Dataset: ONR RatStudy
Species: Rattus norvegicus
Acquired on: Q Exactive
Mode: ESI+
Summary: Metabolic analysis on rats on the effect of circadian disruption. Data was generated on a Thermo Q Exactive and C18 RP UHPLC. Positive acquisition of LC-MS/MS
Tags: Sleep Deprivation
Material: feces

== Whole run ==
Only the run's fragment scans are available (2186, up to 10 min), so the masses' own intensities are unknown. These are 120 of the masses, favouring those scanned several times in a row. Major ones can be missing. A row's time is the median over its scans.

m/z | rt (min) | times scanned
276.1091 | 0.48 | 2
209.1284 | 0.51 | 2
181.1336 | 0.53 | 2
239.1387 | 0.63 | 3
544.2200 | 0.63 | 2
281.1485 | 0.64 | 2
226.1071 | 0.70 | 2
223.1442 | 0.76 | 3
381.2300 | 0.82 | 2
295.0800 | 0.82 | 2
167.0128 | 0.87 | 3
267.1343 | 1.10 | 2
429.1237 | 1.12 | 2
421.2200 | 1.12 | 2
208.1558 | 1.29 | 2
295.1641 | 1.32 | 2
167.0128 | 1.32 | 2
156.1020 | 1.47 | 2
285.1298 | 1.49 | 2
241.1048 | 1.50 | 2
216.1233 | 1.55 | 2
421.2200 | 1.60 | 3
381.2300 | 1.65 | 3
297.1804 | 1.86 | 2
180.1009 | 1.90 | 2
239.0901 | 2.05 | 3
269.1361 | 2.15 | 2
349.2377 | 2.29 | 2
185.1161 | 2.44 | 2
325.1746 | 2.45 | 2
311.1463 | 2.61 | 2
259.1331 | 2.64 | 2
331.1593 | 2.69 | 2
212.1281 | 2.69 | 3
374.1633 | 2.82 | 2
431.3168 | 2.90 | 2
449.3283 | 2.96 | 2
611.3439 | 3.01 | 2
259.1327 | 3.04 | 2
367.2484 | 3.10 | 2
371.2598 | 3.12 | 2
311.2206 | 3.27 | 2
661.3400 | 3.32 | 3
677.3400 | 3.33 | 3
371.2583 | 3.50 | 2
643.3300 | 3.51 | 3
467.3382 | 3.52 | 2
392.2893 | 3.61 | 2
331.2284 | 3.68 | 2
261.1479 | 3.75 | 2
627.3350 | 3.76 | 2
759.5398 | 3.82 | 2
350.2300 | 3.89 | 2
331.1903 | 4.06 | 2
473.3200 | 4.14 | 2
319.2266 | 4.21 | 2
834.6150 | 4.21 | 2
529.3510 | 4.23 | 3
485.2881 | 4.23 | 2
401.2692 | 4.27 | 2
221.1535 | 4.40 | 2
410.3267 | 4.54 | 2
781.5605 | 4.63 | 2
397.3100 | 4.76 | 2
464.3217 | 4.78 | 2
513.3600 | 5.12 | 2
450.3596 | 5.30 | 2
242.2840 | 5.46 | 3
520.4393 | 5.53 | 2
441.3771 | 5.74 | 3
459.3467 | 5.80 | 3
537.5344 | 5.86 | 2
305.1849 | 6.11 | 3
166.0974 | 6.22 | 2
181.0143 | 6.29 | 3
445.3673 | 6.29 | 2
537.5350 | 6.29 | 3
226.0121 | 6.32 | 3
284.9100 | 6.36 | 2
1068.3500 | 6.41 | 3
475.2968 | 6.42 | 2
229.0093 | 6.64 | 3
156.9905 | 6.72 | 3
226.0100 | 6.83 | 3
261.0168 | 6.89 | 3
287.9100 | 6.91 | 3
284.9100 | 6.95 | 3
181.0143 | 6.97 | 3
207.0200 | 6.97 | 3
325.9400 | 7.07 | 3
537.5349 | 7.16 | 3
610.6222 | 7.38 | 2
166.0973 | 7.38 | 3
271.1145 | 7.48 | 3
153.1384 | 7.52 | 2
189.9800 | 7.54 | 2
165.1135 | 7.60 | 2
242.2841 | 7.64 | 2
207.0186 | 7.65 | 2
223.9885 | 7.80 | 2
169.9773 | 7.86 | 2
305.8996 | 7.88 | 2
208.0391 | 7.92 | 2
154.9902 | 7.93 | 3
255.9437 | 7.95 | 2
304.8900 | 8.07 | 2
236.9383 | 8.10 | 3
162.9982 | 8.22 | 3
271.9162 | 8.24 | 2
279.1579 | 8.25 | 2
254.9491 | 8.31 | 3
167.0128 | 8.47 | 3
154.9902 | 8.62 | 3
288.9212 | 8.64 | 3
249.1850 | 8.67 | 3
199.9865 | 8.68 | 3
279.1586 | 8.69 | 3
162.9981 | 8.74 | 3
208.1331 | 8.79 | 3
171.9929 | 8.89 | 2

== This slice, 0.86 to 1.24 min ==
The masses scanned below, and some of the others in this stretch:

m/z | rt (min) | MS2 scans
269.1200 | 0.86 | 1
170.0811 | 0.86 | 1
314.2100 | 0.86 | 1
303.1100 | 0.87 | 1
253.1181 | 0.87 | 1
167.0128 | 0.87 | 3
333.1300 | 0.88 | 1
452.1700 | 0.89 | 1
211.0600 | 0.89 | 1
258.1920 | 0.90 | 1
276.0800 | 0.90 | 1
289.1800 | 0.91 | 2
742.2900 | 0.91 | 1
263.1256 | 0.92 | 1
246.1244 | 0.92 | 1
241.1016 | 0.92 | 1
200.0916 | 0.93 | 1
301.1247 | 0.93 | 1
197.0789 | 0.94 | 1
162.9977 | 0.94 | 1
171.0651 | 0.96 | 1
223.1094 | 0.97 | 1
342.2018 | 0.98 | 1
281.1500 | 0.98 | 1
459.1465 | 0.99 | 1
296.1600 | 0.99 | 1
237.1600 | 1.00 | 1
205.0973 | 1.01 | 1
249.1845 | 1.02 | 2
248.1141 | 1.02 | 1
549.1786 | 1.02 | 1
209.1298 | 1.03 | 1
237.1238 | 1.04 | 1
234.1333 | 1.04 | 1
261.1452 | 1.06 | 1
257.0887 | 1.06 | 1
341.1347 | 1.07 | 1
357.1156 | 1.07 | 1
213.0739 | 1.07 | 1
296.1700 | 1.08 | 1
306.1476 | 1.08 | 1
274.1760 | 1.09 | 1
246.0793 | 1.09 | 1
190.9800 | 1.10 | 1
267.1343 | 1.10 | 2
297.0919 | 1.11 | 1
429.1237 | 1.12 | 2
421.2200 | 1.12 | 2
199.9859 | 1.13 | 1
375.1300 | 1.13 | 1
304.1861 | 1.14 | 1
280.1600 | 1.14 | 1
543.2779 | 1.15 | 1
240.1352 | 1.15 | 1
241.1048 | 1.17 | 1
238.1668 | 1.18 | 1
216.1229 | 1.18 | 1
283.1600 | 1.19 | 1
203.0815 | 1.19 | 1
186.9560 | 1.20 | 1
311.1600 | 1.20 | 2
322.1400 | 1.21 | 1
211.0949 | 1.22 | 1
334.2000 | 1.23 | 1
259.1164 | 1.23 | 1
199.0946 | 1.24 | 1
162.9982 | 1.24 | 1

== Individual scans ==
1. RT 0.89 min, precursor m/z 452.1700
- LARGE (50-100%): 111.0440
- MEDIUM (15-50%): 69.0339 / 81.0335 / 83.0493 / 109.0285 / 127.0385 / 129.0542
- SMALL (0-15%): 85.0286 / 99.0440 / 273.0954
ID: By mass alone: 85.0286 C4H5O2+. Ranked ion formulas (unconfirmed): C25H26NO7+, score 0.50; C17H30N3O9S+, score 0.09. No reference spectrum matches.

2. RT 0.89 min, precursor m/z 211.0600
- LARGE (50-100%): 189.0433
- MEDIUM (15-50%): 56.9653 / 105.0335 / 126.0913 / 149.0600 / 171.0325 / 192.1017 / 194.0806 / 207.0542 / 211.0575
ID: Formula: undetermined. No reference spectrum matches.

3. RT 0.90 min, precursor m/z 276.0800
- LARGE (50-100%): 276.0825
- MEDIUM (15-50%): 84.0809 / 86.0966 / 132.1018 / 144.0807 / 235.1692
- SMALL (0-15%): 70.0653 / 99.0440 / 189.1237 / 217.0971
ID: By mass alone: 144.0807 C10H10N+, 84.0809 C5H10N+, 70.0653 C4H8N+. Formula: undetermined. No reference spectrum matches.

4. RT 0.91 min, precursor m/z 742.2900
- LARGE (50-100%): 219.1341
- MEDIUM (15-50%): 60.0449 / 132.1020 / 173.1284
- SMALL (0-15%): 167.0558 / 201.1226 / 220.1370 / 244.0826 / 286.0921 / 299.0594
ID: By mass alone: 60.0449 C2H6NO+. Formula: undetermined. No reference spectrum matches.

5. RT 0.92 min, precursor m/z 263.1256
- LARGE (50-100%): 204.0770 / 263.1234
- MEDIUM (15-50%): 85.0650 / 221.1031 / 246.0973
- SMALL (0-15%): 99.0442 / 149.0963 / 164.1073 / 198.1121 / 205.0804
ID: Formula: undetermined. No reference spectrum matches.

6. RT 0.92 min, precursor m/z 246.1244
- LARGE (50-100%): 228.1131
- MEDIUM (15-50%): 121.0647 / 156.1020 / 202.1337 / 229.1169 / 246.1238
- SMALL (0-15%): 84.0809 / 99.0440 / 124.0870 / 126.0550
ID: C13H16N3O2+; most likely C13H15N3O2 as [M+H]+. No structure assigned.
Peak formulas, by exact mass:
84.0809 C5H10N+
99.0440 C5H7O2+
121.0647 C8H9O+
124.0870 C6H10N3+
126.0550 C6H8NO2+
202.1337 C12H16N3+ loss of CO2
228.1131 C13H14N3O+ loss of H2O
246.1238 C13H16N3O2+ precursor

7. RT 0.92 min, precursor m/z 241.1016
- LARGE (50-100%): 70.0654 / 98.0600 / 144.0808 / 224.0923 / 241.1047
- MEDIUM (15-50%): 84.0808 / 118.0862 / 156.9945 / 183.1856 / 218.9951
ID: By mass alone: 84.0808 C5H10N+, 70.0654 C4H8N+. Formula: undetermined. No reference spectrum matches.

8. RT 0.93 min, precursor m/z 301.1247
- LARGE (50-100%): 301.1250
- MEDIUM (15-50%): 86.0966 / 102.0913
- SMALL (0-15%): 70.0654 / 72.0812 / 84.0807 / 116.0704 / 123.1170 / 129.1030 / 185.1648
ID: By mass alone: 123.1170 C9H15+, 116.0704 C5H10NO2+, 86.0966 C5H12N+, 84.0807 C5H10N+, 72.0812 C4H10N+, 70.0654 C4H8N+. Formula: undetermined. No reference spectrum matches.

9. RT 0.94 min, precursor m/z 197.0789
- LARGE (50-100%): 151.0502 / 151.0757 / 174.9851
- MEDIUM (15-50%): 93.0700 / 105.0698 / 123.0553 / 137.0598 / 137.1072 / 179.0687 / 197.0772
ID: Neutral losses: H2O to 179.0687. By mass alone: 105.0698 C8H9+, 93.0700 C7H9+. Formula: undetermined. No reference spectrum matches.

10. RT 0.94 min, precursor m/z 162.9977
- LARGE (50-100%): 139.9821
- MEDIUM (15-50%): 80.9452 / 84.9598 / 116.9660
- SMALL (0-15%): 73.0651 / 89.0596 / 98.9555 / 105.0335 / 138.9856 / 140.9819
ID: Reads as inorganic or metal-containing ion.

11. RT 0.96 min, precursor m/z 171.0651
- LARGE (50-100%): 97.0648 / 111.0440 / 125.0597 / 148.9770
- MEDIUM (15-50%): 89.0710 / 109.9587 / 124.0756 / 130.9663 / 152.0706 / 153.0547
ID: C8H11O4+; most likely C8H10O4 as [M+H]+. No structure assigned.

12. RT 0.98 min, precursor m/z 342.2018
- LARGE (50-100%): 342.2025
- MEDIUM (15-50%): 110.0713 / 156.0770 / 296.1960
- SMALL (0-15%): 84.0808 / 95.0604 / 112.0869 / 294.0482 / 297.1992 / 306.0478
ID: Ion formula probably C16H28N3O5+. This scan alone may not settle the call.
Peak formulas, by exact mass:
84.0808 C5H10N+
95.0604 C5H7N2+
110.0713 C5H8N3+
112.0869 C5H10N3+
156.0770 C6H10N3O2+
296.1960 C15H26N3O3+ loss of CH2O2
342.2025 C16H28N3O5+ precursor

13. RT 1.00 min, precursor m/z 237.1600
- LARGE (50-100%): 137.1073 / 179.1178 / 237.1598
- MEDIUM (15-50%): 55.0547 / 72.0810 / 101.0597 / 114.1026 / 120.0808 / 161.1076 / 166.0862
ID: C13H21N2O2+; most likely C13H20N2O2 as [M+H]+. No structure assigned.
Peak formulas, by exact mass:
55.0547 C4H7+
72.0810 C4H10N+
101.0597 C5H9O2+
120.0808 C8H10N+
137.1073 C8H13N2+
161.1076 C10H13N2+ loss of C3H8O2
166.0862 C9H12NO2+ loss of C4H9N
179.1178 C10H15N2O+ loss of C3H6O
237.1598 C13H21N2O2+ precursor

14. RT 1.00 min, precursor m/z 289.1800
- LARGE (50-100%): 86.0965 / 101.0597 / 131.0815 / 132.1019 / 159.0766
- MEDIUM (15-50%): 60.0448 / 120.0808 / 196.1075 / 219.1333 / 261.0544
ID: By mass alone: 86.0965 C5H12N+, 60.0448 C2H6NO+. Formula: undetermined. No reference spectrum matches.

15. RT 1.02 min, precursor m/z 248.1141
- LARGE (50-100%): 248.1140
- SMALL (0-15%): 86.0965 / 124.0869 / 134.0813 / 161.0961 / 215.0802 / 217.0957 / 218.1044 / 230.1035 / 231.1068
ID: Neutral losses: H2O to 230.1035, CH2O to 218.1044. By mass alone: 134.0813 C5H12NO3+, 86.0965 C5H12N+. Ranked ion formulas (unconfirmed): C10H18NO6+, score 0.43. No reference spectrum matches.

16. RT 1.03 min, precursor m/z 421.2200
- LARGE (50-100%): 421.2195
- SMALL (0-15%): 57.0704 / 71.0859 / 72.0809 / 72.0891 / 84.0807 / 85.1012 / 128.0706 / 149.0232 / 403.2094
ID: Neutral losses: H2O to 403.2094. By mass alone: 85.1012 C6H13+, 84.0807 C5H10N+, 72.0809 C4H10N+, 71.0859 C5H11+, 57.0704 C4H9+. Formula: undetermined. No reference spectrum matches.

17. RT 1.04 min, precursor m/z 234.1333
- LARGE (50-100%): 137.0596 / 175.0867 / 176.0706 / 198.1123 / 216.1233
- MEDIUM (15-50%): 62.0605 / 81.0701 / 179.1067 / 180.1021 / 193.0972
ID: C10H20NO5+; most likely C10H19NO5 as [M+H]+. No structure assigned.
Peak formulas, by exact mass:
62.0605 C2H8NO+
81.0701 C6H9+
137.0596 C8H9O2+
180.1021 C10H14NO2+ loss of 3 H2O
198.1123 C10H16NO3+ loss of 2 H2O
216.1233 C10H18NO4+ loss of H2O

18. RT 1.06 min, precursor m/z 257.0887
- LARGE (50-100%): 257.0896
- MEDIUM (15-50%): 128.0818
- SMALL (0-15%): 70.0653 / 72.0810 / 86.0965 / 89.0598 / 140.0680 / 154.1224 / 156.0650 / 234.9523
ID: By mass alone: 89.0598 C4H9O2+, 86.0965 C5H12N+, 72.0810 C4H10N+, 70.0653 C4H8N+. Ranked ion formulas (unconfirmed): C9H13N4O5+, score 0.11. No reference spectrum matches.

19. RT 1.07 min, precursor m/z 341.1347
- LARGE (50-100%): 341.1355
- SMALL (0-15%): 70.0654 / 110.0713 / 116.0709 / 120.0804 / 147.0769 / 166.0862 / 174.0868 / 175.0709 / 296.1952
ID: By mass alone: 120.0804 C8H10N+, 116.0709 C5H10NO2+, 70.0654 C4H8N+. Formula: undetermined. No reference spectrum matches.

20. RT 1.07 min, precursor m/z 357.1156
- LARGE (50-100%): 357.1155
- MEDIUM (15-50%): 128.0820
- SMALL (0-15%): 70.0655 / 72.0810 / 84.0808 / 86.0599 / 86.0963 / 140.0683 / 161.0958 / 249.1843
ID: By mass alone: 86.0963 C5H12N+, 86.0599 C4H8NO+, 84.0808 C5H10N+, 72.0810 C4H10N+, 70.0655 C4H8N+. Formula: undetermined. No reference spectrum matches.

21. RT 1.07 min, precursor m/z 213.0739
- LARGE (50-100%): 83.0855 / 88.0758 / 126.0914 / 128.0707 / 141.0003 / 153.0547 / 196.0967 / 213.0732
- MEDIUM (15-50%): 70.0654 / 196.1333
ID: By mass alone: 83.0855 C6H11+, 70.0654 C4H8N+. Formula: undetermined. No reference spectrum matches.

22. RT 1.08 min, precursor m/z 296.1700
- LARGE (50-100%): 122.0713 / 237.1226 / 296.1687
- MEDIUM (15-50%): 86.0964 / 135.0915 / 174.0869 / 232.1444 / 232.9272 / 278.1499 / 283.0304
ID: By mass alone: 135.0915 C8H11N2+, 86.0964 C5H12N+. Formula: undetermined. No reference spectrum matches.

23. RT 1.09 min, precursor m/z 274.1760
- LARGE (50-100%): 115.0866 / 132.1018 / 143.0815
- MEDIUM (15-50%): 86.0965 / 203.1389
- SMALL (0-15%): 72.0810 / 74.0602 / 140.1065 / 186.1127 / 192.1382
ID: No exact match. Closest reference: Ala-Ala-Ala, CC(N)C(=O)NC(C)C(=O)NC(C)C(=O)O ([M+H]+ 232.1292), shifted by +42.0470 (+C3H6). Likely C12H23N3O4, observed as [M+H]+. The formula is firmer than the structure.
Peak formulas, by exact mass:
115.0866 C5H11N2O+
132.1018 C6H14NO2+
143.0815 C6H11N2O2+
203.1389 C9H19N2O3+ loss of C3H5NO

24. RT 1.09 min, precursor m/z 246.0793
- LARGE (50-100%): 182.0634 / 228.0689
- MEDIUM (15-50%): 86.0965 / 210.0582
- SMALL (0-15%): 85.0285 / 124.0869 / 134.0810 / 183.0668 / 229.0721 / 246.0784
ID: Ion formula probably C10H16NO4S+.
Peak formulas, by exact mass:
85.0285 C4H5O2+
86.0965 C5H12N+
134.0810 C5H12NO3+
182.0634 C9H12NOS+ loss of CH2O2 + H2O
210.0582 C10H12NO2S+ loss of 2 H2O
228.0689 C10H14NO3S+ loss of H2O
246.0784 C10H16NO4S+ precursor

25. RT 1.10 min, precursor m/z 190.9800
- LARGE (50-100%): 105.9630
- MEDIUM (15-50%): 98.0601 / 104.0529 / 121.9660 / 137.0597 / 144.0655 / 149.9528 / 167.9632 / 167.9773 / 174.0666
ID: Reads as inorganic or metal-containing ion. This scan alone may not settle the call.

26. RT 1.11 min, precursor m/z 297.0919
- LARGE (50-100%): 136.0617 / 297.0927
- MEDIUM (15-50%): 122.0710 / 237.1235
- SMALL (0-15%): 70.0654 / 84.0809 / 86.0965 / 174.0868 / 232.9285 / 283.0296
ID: By mass alone: 86.0965 C5H12N+, 84.0809 C5H10N+, 70.0654 C4H8N+. Formula: undetermined. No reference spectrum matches.

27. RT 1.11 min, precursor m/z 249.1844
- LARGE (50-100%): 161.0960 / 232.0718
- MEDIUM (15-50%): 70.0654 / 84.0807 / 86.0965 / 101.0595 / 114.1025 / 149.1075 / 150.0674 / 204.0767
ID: By mass alone: 86.0965 C5H12N+, 84.0807 C5H10N+, 70.0654 C4H8N+. Formula: undetermined. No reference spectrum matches.

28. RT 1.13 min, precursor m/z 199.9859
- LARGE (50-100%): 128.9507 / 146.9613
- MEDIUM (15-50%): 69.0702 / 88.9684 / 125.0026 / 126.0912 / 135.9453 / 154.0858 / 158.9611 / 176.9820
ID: Reads as iron adduct ion (FeC3H9N2O3Na+). This scan alone may not settle the call.

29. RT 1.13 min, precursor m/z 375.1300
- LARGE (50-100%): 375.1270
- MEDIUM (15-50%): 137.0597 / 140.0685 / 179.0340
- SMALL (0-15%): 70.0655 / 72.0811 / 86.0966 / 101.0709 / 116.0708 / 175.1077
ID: By mass alone: 116.0708 C5H10NO2+, 101.0709 C4H9N2O+, 86.0966 C5H12N+, 72.0811 C4H10N+, 70.0655 C4H8N+. Formula: undetermined. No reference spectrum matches.

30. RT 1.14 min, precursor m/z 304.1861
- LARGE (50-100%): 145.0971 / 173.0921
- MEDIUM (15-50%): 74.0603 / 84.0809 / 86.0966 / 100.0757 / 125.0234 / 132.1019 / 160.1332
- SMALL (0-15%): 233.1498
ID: C13H26N3O5+; most likely C13H25N3O5 as [M+H]+. No structure assigned. Class: Polypeptides.
Peak formulas, by exact mass:
74.0603 C3H8NO+
84.0809 C5H10N+
86.0966 C5H12N+
100.0757 C5H10NO+
125.0234 C6H5O3+
132.1019 C6H14NO2+
145.0971 C6H13N2O2+
160.1332 C8H18NO2+
173.0921 C7H13N2O3+
233.1498 C10H21N2O4+ loss of C3H5NO
Candidates for C13H25N3O5 [M+H]+, with the chance of each:
10% Ala-Thr-Leu, CC(C)CC(NC(=O)C(NC(=O)C(C)N)C(C)O)C(=O)O
6% Thr-Ala-Leu, CC(C)CC(NC(=O)C(C)NC(=O)C(N)C(C)O)C(=O)O
4% Ala-Thr-Ile, CCC(C)C(NC(=O)C(NC(=O)C(C)N)C(C)O)C(=O)O
80% not listed

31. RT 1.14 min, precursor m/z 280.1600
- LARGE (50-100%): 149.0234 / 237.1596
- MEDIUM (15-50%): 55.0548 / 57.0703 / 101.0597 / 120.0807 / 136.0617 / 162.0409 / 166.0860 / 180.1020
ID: By mass alone: 57.0703 C4H9+, 55.0548 C4H7+. Formula: undetermined. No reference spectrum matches.

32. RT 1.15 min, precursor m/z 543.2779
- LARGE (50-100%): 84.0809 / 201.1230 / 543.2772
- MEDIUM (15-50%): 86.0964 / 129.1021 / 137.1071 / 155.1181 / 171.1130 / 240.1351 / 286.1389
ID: By mass alone: 137.1071 C8H13N2+, 86.0964 C5H12N+, 84.0809 C5H10N+. Formula: undetermined. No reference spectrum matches.

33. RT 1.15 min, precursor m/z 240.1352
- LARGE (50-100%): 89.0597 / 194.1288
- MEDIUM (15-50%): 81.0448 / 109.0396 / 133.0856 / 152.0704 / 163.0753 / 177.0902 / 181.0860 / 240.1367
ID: C11H18N3O3+; most likely C11H17N3O3 as [M+H]+. No structure assigned. Class: Carboxylic acids and derivatives. This scan alone may not settle the call.
Peak formulas, by exact mass:
81.0448 C4H5N2+
109.0396 C5H5N2O+
152.0704 C8H10NO2+ loss of C3H8N2O
163.0753 C10H11O2+ loss of CH7N3O
181.0860 C10H13O3+ loss of CH5N3
194.1288 C10H16N3O+ loss of CH2O2
240.1367 C11H18N3O3+ precursor
Candidates for C11H17N3O3 [M+H]+, with the chance of each:
13% CCC(C)C(NC(=O)Cc1cnc[nH]1)C(=O)O (in silico)
87% not listed

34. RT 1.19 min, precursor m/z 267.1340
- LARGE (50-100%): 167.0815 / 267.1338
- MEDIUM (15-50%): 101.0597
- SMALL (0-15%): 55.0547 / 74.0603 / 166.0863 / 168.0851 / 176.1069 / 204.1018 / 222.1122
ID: Ion formula probably C13H19N2O4+.
Peak formulas, by exact mass:
55.0547 C4H7+
74.0603 C3H8NO+
101.0597 C5H9O2+
166.0863 C9H12NO2+
167.0815 C8H11N2O2+
176.1069 C11H14NO+ loss of C2H5NO3
204.1018 C12H14NO2+ loss of CH5NO2
222.1122 C12H16NO3+ loss of CH3NO
267.1338 C13H19N2O4+ precursor

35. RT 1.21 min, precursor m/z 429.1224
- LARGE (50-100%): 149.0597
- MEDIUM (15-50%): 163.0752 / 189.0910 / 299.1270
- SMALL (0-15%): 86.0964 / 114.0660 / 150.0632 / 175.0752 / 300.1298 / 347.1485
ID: By mass alone: 86.0964 C5H12N+. Ranked ion formulas (unconfirmed): C20H21N4O5S+, score 0.19. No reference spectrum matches.

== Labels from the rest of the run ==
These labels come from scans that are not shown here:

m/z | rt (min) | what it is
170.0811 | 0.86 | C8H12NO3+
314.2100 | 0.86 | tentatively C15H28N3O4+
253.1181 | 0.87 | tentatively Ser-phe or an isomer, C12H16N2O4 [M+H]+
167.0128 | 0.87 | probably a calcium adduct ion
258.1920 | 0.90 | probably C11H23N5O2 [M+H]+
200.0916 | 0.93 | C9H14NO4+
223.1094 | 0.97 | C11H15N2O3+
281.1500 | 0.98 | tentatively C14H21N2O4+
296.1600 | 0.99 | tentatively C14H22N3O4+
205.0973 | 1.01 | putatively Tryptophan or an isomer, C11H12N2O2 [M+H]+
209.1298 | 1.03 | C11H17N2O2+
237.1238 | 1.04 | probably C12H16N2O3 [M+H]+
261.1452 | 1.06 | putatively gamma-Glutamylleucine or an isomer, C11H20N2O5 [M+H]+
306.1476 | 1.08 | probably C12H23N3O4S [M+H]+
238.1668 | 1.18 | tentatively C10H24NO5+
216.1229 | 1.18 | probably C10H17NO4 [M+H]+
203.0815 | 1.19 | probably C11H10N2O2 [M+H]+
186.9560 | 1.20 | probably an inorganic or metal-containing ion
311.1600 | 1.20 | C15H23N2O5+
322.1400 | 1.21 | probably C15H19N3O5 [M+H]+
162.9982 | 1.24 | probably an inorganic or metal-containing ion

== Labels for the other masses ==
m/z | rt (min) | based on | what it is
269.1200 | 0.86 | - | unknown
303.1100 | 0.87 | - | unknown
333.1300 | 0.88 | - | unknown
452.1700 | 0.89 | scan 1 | unknown
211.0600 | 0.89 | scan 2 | unknown
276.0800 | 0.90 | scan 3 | unknown
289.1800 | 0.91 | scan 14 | unknown
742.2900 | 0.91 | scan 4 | unknown
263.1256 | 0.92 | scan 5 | unknown
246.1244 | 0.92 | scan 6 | probably C13H15N3O2 [M+H]+
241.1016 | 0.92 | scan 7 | unknown
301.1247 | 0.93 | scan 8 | unknown
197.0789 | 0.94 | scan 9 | unknown
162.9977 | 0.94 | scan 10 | probably an inorganic or metal-containing ion
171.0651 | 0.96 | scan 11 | probably C8H10O4 [M+H]+
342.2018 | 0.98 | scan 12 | tentatively C16H28N3O5+
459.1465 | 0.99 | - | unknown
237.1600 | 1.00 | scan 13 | probably C13H20N2O2 [M+H]+
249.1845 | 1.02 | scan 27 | unknown
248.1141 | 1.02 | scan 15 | unknown
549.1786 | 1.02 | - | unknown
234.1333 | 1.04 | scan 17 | probably C10H19NO5 [M+H]+
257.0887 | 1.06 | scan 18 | unknown
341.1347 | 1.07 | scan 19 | unknown
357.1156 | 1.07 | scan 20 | unknown
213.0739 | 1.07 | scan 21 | unknown
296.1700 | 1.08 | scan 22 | unknown
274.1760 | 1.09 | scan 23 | probably C12H23N3O4 [M+H]+
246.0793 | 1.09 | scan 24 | tentatively C10H16NO4S+
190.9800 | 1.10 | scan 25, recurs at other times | probably an inorganic or metal-containing ion (perhaps background, or a peak's tail)
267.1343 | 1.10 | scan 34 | tentatively C13H19N2O4+
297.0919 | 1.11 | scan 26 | unknown
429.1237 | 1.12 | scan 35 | unknown
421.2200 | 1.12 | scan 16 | unknown
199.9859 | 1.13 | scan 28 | probably an iron adduct ion
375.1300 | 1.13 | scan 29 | unknown
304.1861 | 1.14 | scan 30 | probably C13H25N3O5 [M+H]+
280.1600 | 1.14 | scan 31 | unknown
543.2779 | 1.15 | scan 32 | unknown
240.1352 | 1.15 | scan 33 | probably C11H17N3O3 [M+H]+
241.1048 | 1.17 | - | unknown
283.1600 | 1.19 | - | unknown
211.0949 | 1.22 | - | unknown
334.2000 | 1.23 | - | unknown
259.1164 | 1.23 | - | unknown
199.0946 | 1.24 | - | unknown